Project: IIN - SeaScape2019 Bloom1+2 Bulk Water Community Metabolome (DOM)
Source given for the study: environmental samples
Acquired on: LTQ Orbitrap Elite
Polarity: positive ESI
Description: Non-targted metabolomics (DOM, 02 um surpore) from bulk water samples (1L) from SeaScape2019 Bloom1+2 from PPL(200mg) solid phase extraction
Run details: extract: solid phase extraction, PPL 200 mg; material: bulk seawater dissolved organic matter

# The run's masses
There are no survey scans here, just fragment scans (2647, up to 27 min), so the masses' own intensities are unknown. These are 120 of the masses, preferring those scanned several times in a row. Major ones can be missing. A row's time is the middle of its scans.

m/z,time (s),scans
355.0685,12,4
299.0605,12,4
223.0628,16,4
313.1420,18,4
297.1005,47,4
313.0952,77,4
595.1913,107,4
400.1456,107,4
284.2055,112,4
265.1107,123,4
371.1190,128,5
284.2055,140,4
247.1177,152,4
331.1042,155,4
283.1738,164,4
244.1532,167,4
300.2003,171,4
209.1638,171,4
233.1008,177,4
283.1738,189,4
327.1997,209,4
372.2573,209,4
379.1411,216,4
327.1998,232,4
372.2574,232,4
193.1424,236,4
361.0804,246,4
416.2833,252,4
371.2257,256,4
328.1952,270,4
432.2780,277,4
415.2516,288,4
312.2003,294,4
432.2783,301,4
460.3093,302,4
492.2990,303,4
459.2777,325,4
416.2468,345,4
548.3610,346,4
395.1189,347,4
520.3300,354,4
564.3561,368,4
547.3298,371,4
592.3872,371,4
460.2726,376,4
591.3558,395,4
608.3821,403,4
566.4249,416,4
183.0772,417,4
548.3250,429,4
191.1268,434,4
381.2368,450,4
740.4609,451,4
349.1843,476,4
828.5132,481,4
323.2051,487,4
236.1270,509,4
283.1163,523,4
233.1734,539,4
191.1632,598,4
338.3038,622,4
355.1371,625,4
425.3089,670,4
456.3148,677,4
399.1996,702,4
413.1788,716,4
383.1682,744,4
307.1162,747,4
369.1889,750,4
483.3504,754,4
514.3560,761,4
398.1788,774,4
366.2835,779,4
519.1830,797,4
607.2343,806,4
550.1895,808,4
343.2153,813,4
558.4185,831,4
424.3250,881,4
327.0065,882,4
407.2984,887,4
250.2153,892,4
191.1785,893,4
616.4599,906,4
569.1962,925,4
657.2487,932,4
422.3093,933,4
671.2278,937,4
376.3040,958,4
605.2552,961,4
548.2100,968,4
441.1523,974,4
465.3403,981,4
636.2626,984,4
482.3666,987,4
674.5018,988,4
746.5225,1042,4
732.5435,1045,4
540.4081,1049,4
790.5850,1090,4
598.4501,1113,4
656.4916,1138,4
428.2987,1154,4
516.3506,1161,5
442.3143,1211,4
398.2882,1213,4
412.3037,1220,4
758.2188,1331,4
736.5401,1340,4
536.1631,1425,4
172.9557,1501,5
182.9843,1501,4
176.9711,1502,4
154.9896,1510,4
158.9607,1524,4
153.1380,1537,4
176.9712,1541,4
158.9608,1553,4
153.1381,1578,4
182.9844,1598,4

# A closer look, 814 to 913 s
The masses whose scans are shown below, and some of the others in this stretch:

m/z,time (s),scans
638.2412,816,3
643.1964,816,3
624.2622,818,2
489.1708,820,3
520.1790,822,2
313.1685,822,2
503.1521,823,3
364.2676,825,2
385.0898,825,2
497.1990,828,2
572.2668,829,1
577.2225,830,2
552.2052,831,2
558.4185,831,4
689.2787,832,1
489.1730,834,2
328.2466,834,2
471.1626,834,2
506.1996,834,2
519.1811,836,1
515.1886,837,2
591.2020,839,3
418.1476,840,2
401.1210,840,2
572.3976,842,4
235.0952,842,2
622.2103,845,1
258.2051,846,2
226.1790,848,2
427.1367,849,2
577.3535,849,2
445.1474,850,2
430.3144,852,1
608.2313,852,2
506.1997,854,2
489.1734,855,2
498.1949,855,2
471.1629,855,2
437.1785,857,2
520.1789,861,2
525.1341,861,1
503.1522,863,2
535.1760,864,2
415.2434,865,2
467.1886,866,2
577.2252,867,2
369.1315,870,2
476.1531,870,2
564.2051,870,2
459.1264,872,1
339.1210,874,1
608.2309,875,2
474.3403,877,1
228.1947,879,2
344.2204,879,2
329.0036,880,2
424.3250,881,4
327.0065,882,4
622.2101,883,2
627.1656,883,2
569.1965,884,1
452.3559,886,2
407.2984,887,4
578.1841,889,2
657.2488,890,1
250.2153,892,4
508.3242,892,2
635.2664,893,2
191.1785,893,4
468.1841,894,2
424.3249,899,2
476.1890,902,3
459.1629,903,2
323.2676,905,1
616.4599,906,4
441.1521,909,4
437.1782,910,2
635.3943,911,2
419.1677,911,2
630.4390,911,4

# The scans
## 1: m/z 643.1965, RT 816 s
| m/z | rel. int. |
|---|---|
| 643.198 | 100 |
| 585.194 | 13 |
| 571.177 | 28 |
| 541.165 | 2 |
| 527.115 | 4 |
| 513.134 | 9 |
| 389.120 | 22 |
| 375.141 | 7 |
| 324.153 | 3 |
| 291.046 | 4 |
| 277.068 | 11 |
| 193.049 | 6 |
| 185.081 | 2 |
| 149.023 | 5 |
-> Likely formula C30H36O14 ([M+Na]+, ion C30H36NaO14+). (p = 0.89).
Assigned peaks:
  643.198 C30H36NaO14+ precursor
  571.177 C27H32NaO12+ loss of C3H4O2
  541.165 C26H30NaO11+ loss of C4H6O3
  527.115 C24H24NaO12+ loss of C6H12O2
  513.134 C24H26NaO11+ loss of C6H10O3
  389.120 C18H22NaO8+
  375.141 C18H24NaO7+
  291.046 C12H12NaO7+
  277.068 C12H14NaO6+
  193.049 C10H9O4+
  185.081 C9H13O4+
  149.023 C8H5O3+

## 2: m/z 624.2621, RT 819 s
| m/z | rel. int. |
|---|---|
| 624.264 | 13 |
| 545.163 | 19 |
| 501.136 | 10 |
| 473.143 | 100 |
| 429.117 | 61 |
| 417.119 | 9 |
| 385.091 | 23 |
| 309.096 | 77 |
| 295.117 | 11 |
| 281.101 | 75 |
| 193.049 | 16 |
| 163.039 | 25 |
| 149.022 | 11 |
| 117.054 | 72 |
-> Best ion formula, uncertain: C30H42NO13+. This ion alone may not settle the call. (p = 0.55).
Assigned peaks:
  624.264 C30H42NO13+ precursor
  309.096 C15H17O7+
  295.117 C15H19O6+
  281.101 C14H17O6+
  193.049 C10H9O4+
  163.039 C9H7O3+
  149.022 C8H5O3+
  117.054 C5H9O3+

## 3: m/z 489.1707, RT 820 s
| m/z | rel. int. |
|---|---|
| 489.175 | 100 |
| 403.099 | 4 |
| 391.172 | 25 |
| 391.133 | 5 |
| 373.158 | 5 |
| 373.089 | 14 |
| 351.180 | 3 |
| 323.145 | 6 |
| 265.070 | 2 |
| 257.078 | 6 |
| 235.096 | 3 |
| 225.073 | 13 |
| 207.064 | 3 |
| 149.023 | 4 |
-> Not annotated.

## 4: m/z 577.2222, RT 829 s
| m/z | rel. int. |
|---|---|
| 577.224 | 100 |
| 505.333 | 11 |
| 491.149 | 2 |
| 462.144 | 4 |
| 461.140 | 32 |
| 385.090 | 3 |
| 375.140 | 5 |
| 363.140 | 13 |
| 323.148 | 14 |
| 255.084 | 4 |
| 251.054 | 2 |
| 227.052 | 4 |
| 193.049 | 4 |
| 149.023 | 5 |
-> Likely formula C27H38O12 ([M+Na]+, ion C27H38NaO12+). (p = 0.90).
Assigned peaks:
  577.224 C27H38NaO12+ precursor
  461.140 C21H26NaO10+ loss of C6H12O2
  375.140 C18H24NaO7+
  363.140 C17H24NaO7+
  323.148 C17H23O6+
  255.084 C10H16NaO6+
  251.054 C12H11O6+
  227.052 C8H12NaO6+
  193.049 C10H9O4+
  149.023 C8H5O3+

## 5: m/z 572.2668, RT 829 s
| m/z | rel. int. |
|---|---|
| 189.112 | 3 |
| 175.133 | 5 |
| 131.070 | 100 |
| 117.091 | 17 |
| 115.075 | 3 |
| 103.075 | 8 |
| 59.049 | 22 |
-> Appears at about the same time as scan 4, and together they fit one molecule, C27H38O12, as [M+Na]+ there and [M+NH4]+ here. That would make the ion C27H42NO12+.
Assigned peaks:
  175.133 C9H19O3+
  131.070 C6H11O3+
  117.091 C6H13O2+
  103.075 C5H11O2+
  59.049 C3H7O+

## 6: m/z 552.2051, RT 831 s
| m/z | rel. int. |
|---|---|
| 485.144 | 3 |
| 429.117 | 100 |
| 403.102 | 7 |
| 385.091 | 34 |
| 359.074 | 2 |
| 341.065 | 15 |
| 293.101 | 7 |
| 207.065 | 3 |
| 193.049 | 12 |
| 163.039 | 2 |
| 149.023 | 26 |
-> Likely formula C26H30O12 ([M+NH4]+, ion C26H34NO12+). Much of the strong signal is not assigned to this ion.

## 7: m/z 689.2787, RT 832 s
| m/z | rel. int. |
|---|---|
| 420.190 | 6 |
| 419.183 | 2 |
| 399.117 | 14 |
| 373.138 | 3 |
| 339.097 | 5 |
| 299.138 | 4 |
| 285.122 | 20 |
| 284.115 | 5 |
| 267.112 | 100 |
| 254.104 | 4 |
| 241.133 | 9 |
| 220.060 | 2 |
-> Best ion formula, uncertain: C36H41N4O10+. (p = 0.69).
Assigned peaks:
  420.190 C24H26N3O4+
  399.117 C20H19N2O7+
  339.097 C18H15N2O5+
  299.138 C17H19N2O3+
  285.122 C16H17N2O3+
  267.112 C16H15N2O2+
  241.133 C15H17N2O+

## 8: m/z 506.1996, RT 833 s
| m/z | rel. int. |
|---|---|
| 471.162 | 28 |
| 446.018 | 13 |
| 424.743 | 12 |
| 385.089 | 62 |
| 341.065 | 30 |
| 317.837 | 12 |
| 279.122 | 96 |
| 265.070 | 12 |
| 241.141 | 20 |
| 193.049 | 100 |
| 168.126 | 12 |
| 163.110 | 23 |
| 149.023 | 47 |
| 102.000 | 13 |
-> Best ion formula, uncertain: C25H32NO10+. This ion alone may not settle the call.

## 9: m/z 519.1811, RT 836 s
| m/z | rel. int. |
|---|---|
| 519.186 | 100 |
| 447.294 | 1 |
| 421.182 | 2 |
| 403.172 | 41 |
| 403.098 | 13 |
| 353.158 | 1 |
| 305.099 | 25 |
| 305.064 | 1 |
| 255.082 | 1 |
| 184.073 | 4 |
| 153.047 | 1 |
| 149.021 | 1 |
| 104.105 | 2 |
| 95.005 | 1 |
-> Unknown.

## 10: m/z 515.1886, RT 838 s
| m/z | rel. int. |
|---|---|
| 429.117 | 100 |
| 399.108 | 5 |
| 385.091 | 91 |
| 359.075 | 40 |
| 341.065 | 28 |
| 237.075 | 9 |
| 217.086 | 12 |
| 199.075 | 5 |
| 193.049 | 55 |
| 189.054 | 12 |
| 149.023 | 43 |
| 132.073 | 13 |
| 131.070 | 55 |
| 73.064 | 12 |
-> Best ion formula, uncertain: C27H31O10+. (p = 0.55).
Assigned peaks:
  429.117 C22H21O9+ loss of C5H10O
  399.108 C21H19O8+ loss of C6H12O2
  385.091 C20H17O8+ loss of C7H14O2
  359.075 C18H15O8+ loss of C9H16O2
  341.065 C18H13O7+ loss of C9H18O3
  237.075 C12H13O5+
  217.086 C13H13O3+
  199.075 C13H11O2+
  193.049 C10H9O4+
  189.054 C11H9O3+
  149.023 C8H5O3+
  131.070 C6H11O3+
  73.064 C4H9O+

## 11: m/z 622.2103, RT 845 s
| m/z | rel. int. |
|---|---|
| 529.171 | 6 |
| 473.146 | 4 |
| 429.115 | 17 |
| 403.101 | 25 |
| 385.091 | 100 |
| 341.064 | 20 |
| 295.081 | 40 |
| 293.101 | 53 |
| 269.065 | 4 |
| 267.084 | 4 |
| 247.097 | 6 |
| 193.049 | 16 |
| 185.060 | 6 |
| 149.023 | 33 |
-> Best ion formula, uncertain: C29H36NO14+. (p = 0.51).
Assigned peaks:
  403.101 C20H19O9+
  385.091 C20H17O8+
  341.064 C18H13O7+
  295.081 C14H15O7+
  293.101 C15H17O6+
  269.065 C12H13O7+
  193.049 C10H9O4+
  185.060 C12H9O2+
  149.023 C8H5O3+

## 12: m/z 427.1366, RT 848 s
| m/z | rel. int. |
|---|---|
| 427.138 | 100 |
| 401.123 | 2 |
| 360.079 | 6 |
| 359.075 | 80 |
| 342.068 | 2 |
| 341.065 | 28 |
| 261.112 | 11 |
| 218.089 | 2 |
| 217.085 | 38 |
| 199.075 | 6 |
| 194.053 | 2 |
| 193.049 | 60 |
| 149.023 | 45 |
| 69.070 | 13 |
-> Best ion formula, uncertain: C23H23O8+. May be an in-source fragment. (p = 0.82).
Assigned peaks:
  427.138 C23H23O8+ precursor
  359.075 C18H15O8+ loss of C5H8
  341.065 C18H13O7+ loss of C5H10O
  261.112 C15H17O4+ loss of C8H6O4
  217.085 C13H13O3+
  199.075 C13H11O2+
  193.049 C10H9O4+
  149.023 C8H5O3+
  69.070 C5H9+

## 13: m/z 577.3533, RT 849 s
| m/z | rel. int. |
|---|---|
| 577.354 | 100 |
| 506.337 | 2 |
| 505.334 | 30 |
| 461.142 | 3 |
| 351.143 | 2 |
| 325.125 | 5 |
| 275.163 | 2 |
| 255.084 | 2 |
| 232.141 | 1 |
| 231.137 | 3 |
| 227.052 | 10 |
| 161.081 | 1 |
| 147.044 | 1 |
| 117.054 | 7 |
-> Likely formula C27H54O11 ([M+Na]+, ion C27H54NaO11+). (p = 0.87).
Ranked candidates for C27H54O11 [M+Na]+:
  CCCCCCCCOCCOCCOCCOCCOCCOCCOCCOCCOCCC(=O)O (34%)
  CCCCCCCCOCCOCCOCCOCCOCCOCCOCCOCCOCC(=O)OC (20%)
  none of these (46%)
Assigned peaks:
  577.354 C27H54NaO11+ precursor
  505.334 C24H50NaO9+ loss of C3H4O2
  275.163 C17H23O3+
  231.137 C15H19O2+
  147.044 C9H7O2+
  117.054 C5H9O3+

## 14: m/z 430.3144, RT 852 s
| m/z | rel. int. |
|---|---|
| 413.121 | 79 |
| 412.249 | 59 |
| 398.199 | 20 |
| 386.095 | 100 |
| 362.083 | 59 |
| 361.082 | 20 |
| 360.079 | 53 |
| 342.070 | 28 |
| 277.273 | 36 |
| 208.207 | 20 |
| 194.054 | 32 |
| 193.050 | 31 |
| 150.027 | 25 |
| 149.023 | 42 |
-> Not annotated.

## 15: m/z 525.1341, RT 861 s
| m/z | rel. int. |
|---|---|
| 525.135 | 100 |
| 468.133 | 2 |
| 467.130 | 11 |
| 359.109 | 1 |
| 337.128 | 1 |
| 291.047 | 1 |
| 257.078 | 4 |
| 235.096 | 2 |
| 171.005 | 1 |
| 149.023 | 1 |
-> Likely formula C25H26O11 ([M+Na]+, ion C25H26NaO11+). (p = 0.87).
Assigned peaks:
  525.135 C25H26NaO11+ precursor
  467.130 C23H24NaO9+ loss of C2H2O2
  359.109 C17H20NaO7+ loss of C8H6O4
  337.128 C17H21O7+ loss of C8H5NaO4
  291.047 C12H12NaO7+
  257.078 C13H14NaO4+
  235.096 C13H15O4+
  149.023 C8H5O3+

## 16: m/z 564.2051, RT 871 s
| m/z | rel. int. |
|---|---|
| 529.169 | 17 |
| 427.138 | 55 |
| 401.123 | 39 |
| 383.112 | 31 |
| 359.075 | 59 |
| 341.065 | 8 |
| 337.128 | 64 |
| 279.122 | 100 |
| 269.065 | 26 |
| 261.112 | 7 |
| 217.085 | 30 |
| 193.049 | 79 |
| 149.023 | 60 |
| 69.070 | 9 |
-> Likely formula C27H30O12 ([M+NH4]+, ion C27H34NO12+). (p = 0.97).
Assigned peaks:
  529.169 C27H29O11+ loss of H2O + NH3
  427.138 C23H23O8+ loss of C4H11NO4
  401.123 C21H21O8+ loss of C6H13NO4
  383.112 C21H19O7+ loss of C6H15NO5
  359.075 C18H15O8+
  341.065 C18H13O7+
  337.128 C17H21O7+
  279.122 C15H19O5+
  269.065 C12H13O7+
  261.112 C15H17O4+
  217.085 C13H13O3+
  193.049 C10H9O4+
  149.023 C8H5O3+
  69.070 C5H9+

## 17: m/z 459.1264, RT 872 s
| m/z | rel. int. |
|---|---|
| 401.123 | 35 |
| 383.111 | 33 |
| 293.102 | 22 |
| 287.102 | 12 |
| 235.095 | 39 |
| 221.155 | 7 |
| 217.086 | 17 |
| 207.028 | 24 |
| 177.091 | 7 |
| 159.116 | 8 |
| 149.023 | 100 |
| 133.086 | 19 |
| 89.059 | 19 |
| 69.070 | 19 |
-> Likely formula C23H22O10 ([M+H]+, ion C23H23O10+). (p = 0.83).
Assigned peaks:
  401.123 C21H21O8+ loss of C2H2O2
  383.111 C21H19O7+ loss of C2H4O3
  293.102 C15H17O6+ loss of C8H6O4
  235.095 C13H15O4+
  217.086 C13H13O3+
  207.028 C10H7O5+
  177.091 C11H13O2+
  159.116 C12H15+
  149.023 C8H5O3+
  133.086 C6H13O3+
  89.059 C4H9O2+
  69.070 C5H9+

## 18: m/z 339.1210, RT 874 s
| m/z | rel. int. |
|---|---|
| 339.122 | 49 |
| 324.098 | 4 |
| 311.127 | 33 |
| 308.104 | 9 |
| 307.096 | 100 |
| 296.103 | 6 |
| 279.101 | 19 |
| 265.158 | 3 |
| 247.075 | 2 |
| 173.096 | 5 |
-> Ion formula C20H19O5+; adduct and structure open. (p = 1.00).
Assigned peaks:
  339.122 C20H19O5+ precursor
  311.127 C19H19O4+ loss of CO
  307.096 C19H15O4+ loss of CH4O
  279.101 C18H15O3+ loss of C2H4O2
  173.096 C12H13O+ loss of C8H6O4

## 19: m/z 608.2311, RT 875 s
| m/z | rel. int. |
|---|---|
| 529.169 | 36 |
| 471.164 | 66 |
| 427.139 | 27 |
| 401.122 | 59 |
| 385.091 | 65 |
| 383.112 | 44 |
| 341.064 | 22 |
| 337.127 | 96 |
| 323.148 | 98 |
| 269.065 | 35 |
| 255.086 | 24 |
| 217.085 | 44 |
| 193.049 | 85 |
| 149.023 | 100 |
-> Likely formula C29H34O13 ([M+NH4]+, ion C29H38NO13+). (p = 0.94).
Assigned peaks:
  529.169 C27H29O11+
  471.164 C25H27O9+ loss of C4H11NO4
  427.139 C23H23O8+ loss of C6H15NO5
  401.122 C21H21O8+
  385.091 C20H17O8+
  383.112 C21H19O7+
  341.064 C18H13O7+
  337.127 C17H21O7+
  323.148 C17H23O6+
  269.065 C12H13O7+
  255.086 C12H15O6+
  217.085 C13H13O3+
  193.049 C10H9O4+
  149.023 C8H5O3+

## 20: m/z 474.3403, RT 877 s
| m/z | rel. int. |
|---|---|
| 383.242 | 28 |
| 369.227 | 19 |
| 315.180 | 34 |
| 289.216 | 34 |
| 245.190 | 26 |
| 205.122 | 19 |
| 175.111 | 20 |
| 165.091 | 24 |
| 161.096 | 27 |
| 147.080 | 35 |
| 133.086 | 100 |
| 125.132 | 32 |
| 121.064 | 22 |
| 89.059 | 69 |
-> Likely formula C25H44O7 ([M+NH4]+, ion C25H48NO7+). (p = 0.98).
Assigned peaks:
  315.180 C16H27O6+ loss of C9H21NO
  245.190 C17H25O+
  205.122 C13H17O2+
  175.111 C12H15O+
  165.091 C10H13O2+
  161.096 C11H13O+
  147.080 C10H11O+
  125.132 C9H17+
  121.064 C8H9O+

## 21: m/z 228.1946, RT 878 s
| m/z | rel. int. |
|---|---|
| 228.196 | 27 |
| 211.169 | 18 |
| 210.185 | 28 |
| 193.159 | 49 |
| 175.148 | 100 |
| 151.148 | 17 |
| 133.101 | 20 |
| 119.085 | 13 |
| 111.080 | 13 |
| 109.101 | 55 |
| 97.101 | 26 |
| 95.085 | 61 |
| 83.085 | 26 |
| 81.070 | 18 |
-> Ion formula C13H26NO2+; adduct and structure open. (p = 1.00). Class: Fatty Acyls.
Assigned peaks:
  228.196 C13H26NO2+ precursor
  211.169 C13H23O2+ loss of NH3
  210.185 C13H24NO+ loss of H2O
  193.159 C13H21O+ loss of H2O + NH3
  175.148 C13H19+ loss of 2 H2O + NH3
  151.148 C11H19+ loss of C2H7NO2
  133.101 C10H13+
  119.085 C9H11+
  111.080 C7H11O+ loss of C6H15NO
  109.101 C8H13+ loss of C5H13NO2
  97.101 C7H13+ loss of C6H13NO2
  95.085 C7H11+ loss of C6H15NO2
  83.085 C6H11+ loss of C7H15NO2
  81.070 C6H9+ loss of C7H17NO2

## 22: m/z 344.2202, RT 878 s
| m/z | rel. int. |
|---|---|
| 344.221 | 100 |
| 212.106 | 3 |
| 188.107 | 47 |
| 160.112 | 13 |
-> Likely formula C21H29NO3 ([M+H]+, ion C21H30NO3+). (p = 0.86).
Assigned peaks:
  344.221 C21H30NO3+ precursor
  212.106 C14H14NO+ loss of C7H16O2
  188.107 C12H14NO+ loss of C9H16O2
  160.112 C11H14N+ loss of C10H16O3

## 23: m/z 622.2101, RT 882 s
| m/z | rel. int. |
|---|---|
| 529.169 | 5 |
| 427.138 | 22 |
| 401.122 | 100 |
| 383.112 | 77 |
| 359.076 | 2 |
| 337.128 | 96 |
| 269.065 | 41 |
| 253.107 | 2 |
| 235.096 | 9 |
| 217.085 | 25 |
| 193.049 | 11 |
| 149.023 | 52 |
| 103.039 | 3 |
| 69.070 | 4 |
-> Likely formula C29H32O14 ([M+NH4]+, ion C29H36NO14+). (p = 0.91).
Assigned peaks:
  529.169 C27H29O11+ loss of C2H7NO3
  427.138 C23H23O8+ loss of C6H13NO6
  401.122 C21H21O8+
  383.112 C21H19O7+
  337.128 C17H21O7+
  269.065 C12H13O7+
  235.096 C13H15O4+
  217.085 C13H13O3+
  193.049 C10H9O4+
  149.023 C8H5O3+

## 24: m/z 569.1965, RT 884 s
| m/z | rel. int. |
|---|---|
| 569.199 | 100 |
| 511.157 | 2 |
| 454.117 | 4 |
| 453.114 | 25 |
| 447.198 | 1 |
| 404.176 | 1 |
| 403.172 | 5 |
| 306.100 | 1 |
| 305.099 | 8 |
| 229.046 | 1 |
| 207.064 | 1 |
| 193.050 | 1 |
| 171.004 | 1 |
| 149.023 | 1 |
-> Likely formula C28H34O11 ([M+Na]+, ion C28H34NaO11+). (p = 0.93).
Assigned peaks:
  569.199 C28H34NaO11+ precursor
  453.114 C22H22NaO9+ loss of C6H12O2
  403.172 C20H28NaO7+ loss of C8H6O4
  305.099 C14H18NaO6+
  149.023 C8H5O3+

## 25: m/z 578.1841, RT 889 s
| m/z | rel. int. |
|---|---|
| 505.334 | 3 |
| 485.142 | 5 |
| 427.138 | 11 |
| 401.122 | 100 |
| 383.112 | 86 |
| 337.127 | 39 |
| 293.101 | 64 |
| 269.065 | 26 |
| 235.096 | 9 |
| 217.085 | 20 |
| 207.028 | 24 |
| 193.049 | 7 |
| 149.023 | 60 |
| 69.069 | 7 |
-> Likely formula C27H28O13 ([M+NH4]+, ion C27H32NO13+). (p = 0.99).
Assigned peaks:
  485.142 C25H25O10+ loss of C2H7NO3
  427.138 C23H23O8+ loss of C4H9NO5
  401.122 C21H21O8+ loss of C6H11NO5
  383.112 C21H19O7+ loss of C6H13NO6
  337.127 C17H21O7+
  293.101 C15H17O6+
  269.065 C12H13O7+
  235.096 C13H15O4+
  217.085 C13H13O3+
  207.028 C10H7O5+
  193.049 C10H9O4+
  149.023 C8H5O3+
  69.069 C5H9+

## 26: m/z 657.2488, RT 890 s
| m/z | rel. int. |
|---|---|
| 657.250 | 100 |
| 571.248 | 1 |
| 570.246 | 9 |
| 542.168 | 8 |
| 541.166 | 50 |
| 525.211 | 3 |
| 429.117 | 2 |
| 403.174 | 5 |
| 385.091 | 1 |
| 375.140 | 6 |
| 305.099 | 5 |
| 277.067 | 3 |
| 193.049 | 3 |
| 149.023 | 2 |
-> Likely formula C32H42O13 ([M+Na]+, ion C32H42NaO13+). (p = 0.91).
Assigned peaks:
  657.250 C32H42NaO13+ precursor
  570.246 C31H38O10+•
  541.166 C26H30NaO11+ loss of C6H12O2
  525.211 C29H33O9+
  403.174 C22H27O7+
  375.140 C18H24NaO7+
  305.099 C14H18NaO6+
  277.067 C12H14NaO6+
  193.049 C10H9O4+
  149.023 C8H5O3+

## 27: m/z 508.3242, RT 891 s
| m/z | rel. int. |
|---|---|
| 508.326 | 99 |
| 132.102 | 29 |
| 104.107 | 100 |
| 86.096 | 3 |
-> Ion formula C28H46NO7+; adduct and structure open. (p = 0.93).
Assigned peaks:
  508.326 C28H46NO7+ precursor
  132.102 C6H14NO2+
  104.107 C5H14NO+

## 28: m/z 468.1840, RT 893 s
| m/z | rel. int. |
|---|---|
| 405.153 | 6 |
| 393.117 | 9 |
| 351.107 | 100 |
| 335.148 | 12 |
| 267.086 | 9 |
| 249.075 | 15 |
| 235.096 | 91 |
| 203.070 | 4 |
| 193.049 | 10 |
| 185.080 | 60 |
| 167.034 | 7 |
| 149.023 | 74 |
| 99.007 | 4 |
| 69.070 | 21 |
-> Likely formula C22H26O10 ([M+NH4]+, ion C22H30NO10+). (p = 0.93).
Assigned peaks:
  405.153 C21H25O8+ loss of CH5NO2
  393.117 C19H21O9+ loss of C3H9NO
  351.107 C17H19O8+ loss of C5H11NO2
  335.148 C18H23O6+ loss of C4H7NO4
  267.086 C13H15O6+
  249.075 C13H13O5+
  235.096 C13H15O4+
  193.049 C10H9O4+
  185.080 C9H13O4+
  167.034 C8H7O4+
  149.023 C8H5O3+
  69.070 C5H9+

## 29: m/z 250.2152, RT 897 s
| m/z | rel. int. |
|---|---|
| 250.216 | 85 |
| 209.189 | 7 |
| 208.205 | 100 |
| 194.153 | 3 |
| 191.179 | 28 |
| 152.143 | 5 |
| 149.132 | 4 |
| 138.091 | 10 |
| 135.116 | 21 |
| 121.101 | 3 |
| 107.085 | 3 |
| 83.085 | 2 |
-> Ion formula C16H28NO+; adduct and structure open. (p = 0.99).
Assigned peaks:
  250.216 C16H28NO+ precursor
  209.189 C14H25O+ loss of C2H3N
  208.205 C14H26N+ loss of C2H2O
  191.179 C14H23+ loss of C2H5NO
  152.143 C10H18N+ loss of C6H10O
  138.091 C8H12NO+ loss of C8H16
  135.116 C10H15+ loss of C6H13NO

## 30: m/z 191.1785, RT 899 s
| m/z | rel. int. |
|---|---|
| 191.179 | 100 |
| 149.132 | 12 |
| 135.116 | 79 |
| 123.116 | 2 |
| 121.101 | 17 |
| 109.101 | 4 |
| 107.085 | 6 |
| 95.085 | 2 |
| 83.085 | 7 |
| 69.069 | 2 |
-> Ion formula C14H23+; adduct and structure open. (p = 1.00).
Assigned peaks:
  191.179 C14H23+ precursor
  149.132 C11H17+ loss of C3H6
  135.116 C10H15+ loss of C4H8
  121.101 C9H13+ loss of C5H10
  109.101 C8H13+ loss of C6H10
  107.085 C8H11+ loss of C6H12
  83.085 C6H11+ loss of C8H12

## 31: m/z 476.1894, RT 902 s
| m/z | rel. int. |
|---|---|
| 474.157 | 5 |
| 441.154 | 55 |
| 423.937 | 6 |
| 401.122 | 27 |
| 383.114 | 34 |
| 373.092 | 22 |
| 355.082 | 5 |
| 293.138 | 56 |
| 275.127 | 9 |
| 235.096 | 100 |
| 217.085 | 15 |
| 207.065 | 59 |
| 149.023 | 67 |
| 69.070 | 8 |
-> Likely formula C24H26O9 ([M+NH4]+, ion C24H30NO9+). (p = 0.98).
Assigned peaks:
  441.154 C24H25O8+ loss of H2O + NH3
  401.122 C21H21O8+ loss of C3H9NO
  373.092 C19H17O8+ loss of C5H13NO
  293.138 C16H21O5+ loss of C8H9NO4
  275.127 C16H19O4+
  235.096 C13H15O4+
  217.085 C13H13O3+
  207.065 C11H11O4+
  149.023 C8H5O3+
  69.070 C5H9+

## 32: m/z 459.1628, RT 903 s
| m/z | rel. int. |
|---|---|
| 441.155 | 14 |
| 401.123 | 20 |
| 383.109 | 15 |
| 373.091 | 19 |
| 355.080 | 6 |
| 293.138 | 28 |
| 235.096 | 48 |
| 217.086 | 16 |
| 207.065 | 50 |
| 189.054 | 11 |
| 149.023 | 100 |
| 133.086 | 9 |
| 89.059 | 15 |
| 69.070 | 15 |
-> Appears at about the same time as scan 31, and together they fit one molecule, C24H26O9, as [M+NH4]+ there and [M+H]+ here. The ion is then C24H27O9+.
Assigned peaks:
  441.155 C24H25O8+ loss of H2O
  401.123 C21H21O8+ loss of C3H6O
  373.091 C19H17O8+ loss of C5H10O
  355.080 C19H15O7+ loss of C5H12O2
  293.138 C16H21O5+ loss of C8H6O4
  235.096 C13H15O4+
  217.086 C13H13O3+
  207.065 C11H11O4+
  189.054 C11H9O3+
  149.023 C8H5O3+
  133.086 C6H13O3+
  89.059 C4H9O2+
  69.070 C5H9+

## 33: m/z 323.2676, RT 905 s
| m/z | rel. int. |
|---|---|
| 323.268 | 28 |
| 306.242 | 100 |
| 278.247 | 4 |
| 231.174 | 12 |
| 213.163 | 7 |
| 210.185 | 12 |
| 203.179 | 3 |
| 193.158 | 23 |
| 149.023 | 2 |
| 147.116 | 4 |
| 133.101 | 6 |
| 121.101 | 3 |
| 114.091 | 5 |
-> Ion formula C19H35N2O2+; adduct and structure open. (p = 0.96).
Assigned peaks:
  323.268 C19H35N2O2+ precursor
  306.242 C19H32NO2+ loss of NH3
  231.174 C16H23O+
  213.163 C16H21+
  210.185 C13H24NO+ loss of C6H11NO
  193.158 C13H21O+ loss of C6H14N2O
  133.101 C10H13+ loss of C9H22N2O2
  114.091 C6H12NO+

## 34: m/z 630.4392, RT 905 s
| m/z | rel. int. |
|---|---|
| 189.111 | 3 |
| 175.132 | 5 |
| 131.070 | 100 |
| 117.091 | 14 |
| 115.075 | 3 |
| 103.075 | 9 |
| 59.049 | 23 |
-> Likely formula C30H60O12 ([M+NH4]+, ion C30H64NO12+). (p = 0.95).
Ranked candidates for C30H60O12 [M+NH4]+:
  CC(O)COC(C)COC(C)COC(C)COC(C)COC(C)COC(C)COC(C)COC(C)COC(C)C(=O)O (in silico) (11%)
  CC(O)COC(C)COC(C)COC(C)COC(C)COC(C)COC(C)COC(C)COC(C)COCCC(=O)O (4%)
  none of these (85%)
Assigned peaks:
  175.132 C9H19O3+
  131.070 C6H11O3+
  117.091 C6H13O2+
  103.075 C5H11O2+
  59.049 C3H7O+

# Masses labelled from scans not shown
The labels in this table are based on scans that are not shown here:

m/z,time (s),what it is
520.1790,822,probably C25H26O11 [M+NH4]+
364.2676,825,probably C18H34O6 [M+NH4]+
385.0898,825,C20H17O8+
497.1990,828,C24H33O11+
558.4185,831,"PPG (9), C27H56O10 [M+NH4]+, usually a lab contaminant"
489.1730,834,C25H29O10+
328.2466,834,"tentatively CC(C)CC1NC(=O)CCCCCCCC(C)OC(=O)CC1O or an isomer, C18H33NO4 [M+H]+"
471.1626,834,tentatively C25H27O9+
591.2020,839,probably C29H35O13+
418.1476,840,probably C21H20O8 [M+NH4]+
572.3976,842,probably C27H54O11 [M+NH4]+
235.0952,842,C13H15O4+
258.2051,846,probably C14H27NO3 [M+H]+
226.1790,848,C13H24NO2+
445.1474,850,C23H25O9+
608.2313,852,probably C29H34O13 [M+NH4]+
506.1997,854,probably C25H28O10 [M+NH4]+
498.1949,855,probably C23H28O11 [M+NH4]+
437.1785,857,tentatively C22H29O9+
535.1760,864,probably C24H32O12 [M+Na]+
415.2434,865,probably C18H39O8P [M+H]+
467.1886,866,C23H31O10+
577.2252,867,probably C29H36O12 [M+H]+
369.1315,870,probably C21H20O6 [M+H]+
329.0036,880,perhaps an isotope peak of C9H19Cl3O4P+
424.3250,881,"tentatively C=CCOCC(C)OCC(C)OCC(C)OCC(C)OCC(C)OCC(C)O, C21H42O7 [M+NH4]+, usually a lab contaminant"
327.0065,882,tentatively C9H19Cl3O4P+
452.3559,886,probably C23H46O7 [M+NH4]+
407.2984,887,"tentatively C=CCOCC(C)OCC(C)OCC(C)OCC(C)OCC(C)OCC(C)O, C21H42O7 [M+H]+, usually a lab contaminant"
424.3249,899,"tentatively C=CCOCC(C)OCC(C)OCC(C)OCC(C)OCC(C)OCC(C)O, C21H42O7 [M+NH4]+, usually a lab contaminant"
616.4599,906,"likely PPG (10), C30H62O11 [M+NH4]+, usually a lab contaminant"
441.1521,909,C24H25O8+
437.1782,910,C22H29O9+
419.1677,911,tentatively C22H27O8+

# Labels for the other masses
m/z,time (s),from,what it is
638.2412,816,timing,probably [M+NH4]+ of the molecule that gives 643.1964 (C30H36O14)
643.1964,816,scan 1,probably C30H36O14 [M+Na]+
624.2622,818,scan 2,tentatively C30H42NO13+
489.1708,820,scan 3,unknown
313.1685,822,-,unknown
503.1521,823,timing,probably [M+H]+ of the molecule that gives 520.1790 (C25H26O11)
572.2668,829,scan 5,probably C27H38O12 [M+NH4]+
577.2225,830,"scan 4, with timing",probably [M+Na]+ of the molecule that gives 572.2668 (C27H38O12)
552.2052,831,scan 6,probably C26H30O12 [M+NH4]+ (the spectrum may be mixed)
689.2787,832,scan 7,tentatively C36H41N4O10+
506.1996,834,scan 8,tentatively C25H32NO10+
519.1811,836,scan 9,unknown
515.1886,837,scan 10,tentatively C27H31O10+
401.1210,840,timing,probably [M+H]+ of the molecule that gives 418.1476 (C21H20O8)
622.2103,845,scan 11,tentatively C29H36NO14+
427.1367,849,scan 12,tentatively C23H23O8+
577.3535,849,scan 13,probably C27H54O11 [M+Na]+
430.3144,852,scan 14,unknown
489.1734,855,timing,probably [M+H]+ of the molecule that gives 506.1997 (C25H28O10)
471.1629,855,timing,probably [M+H-H2O]+ of the molecule that gives 506.1997 (C25H28O10)
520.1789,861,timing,probably [M+NH4]+ of the molecule that gives 525.1341 (C25H26O11)
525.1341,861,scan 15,probably C25H26O11 [M+Na]+
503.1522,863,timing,probably [M+H]+ of the molecule that gives 525.1341 (C25H26O11)
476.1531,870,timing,probably [M+NH4]+ of the molecule that gives 459.1264 (C23H22O10)
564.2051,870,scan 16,probably C27H30O12 [M+NH4]+
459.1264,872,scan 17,probably C23H22O10 [M+H]+
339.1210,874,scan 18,C20H19O5+
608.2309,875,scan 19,probably C29H34O13 [M+NH4]+
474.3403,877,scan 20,probably C25H44O7 [M+NH4]+
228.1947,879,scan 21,C13H26NO2+
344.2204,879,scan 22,probably C21H29NO3 [M+H]+
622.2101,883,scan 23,probably C29H32O14 [M+NH4]+
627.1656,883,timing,probably [M+Na]+ of the molecule that gives 622.2101 (C29H32O14)
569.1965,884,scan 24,probably C28H34O11 [M+Na]+
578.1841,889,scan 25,probably C27H28O13 [M+NH4]+
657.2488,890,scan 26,probably C32H42O13 [M+Na]+
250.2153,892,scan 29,C16H28NO+
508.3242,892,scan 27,C28H46NO7+
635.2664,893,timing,probably [M+H]+ of the molecule that gives 657.2488 (C32H42O13)
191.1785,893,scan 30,C14H23+
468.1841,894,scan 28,probably C22H26O10 [M+NH4]+
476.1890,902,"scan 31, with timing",probably [M+NH4]+ of the molecule that gives 459.1629 (C24H26O9)
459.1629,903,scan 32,probably C24H26O9 [M+H]+
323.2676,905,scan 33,C19H35N2O2+
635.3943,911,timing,probably [M+Na]+ of the molecule that gives 630.4390 (C30H60O12)
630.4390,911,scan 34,probably C30H60O12 [M+NH4]+

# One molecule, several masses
- At 816 s, 2 masses probably come from one molecule, C30H36O14: 643.1964 [M+Na]+ and 638.2412 [M+NH4]+.
- At 822 s, 2 masses probably come from one molecule, C25H26O11: 520.1790 [M+NH4]+ and 503.1521 [M+H]+.
- At 829 s, 2 masses probably come from one molecule, C27H38O12: 572.2668 [M+NH4]+ and 577.2225 [M+Na]+.
- At 840 s, 2 masses probably come from one molecule, C21H20O8: 418.1476 [M+NH4]+ and 401.1210 [M+H]+.
- At 854 s, 3 masses probably come from one molecule, C25H28O10: 506.1997 [M+NH4]+, 489.1734 [M+H]+ and 471.1629 [M+H-H2O]+.
- At 861 s, 3 masses probably come from one molecule, C25H26O11: 525.1341 [M+Na]+, 503.1522 [M+H]+ and 520.1789 [M+NH4]+.
- At 872 s, 2 masses probably come from one molecule, C23H22O10: 459.1264 [M+H]+ and 476.1531 [M+NH4]+.
- At 883 s, 2 masses probably come from one molecule, C29H32O14: 622.2101 [M+NH4]+ and 627.1656 [M+Na]+.
- At 890 s, 2 masses probably come from one molecule, C32H42O13: 657.2488 [M+Na]+ and 635.2664 [M+H]+.
- At 903 s, 2 masses probably come from one molecule, C24H26O9: 459.1629 [M+H]+ and 476.1890 [M+NH4]+.
- At 911 s, 2 masses probably come from one molecule, C30H60O12: 630.4390 [M+NH4]+ and 635.3943 [M+Na]+.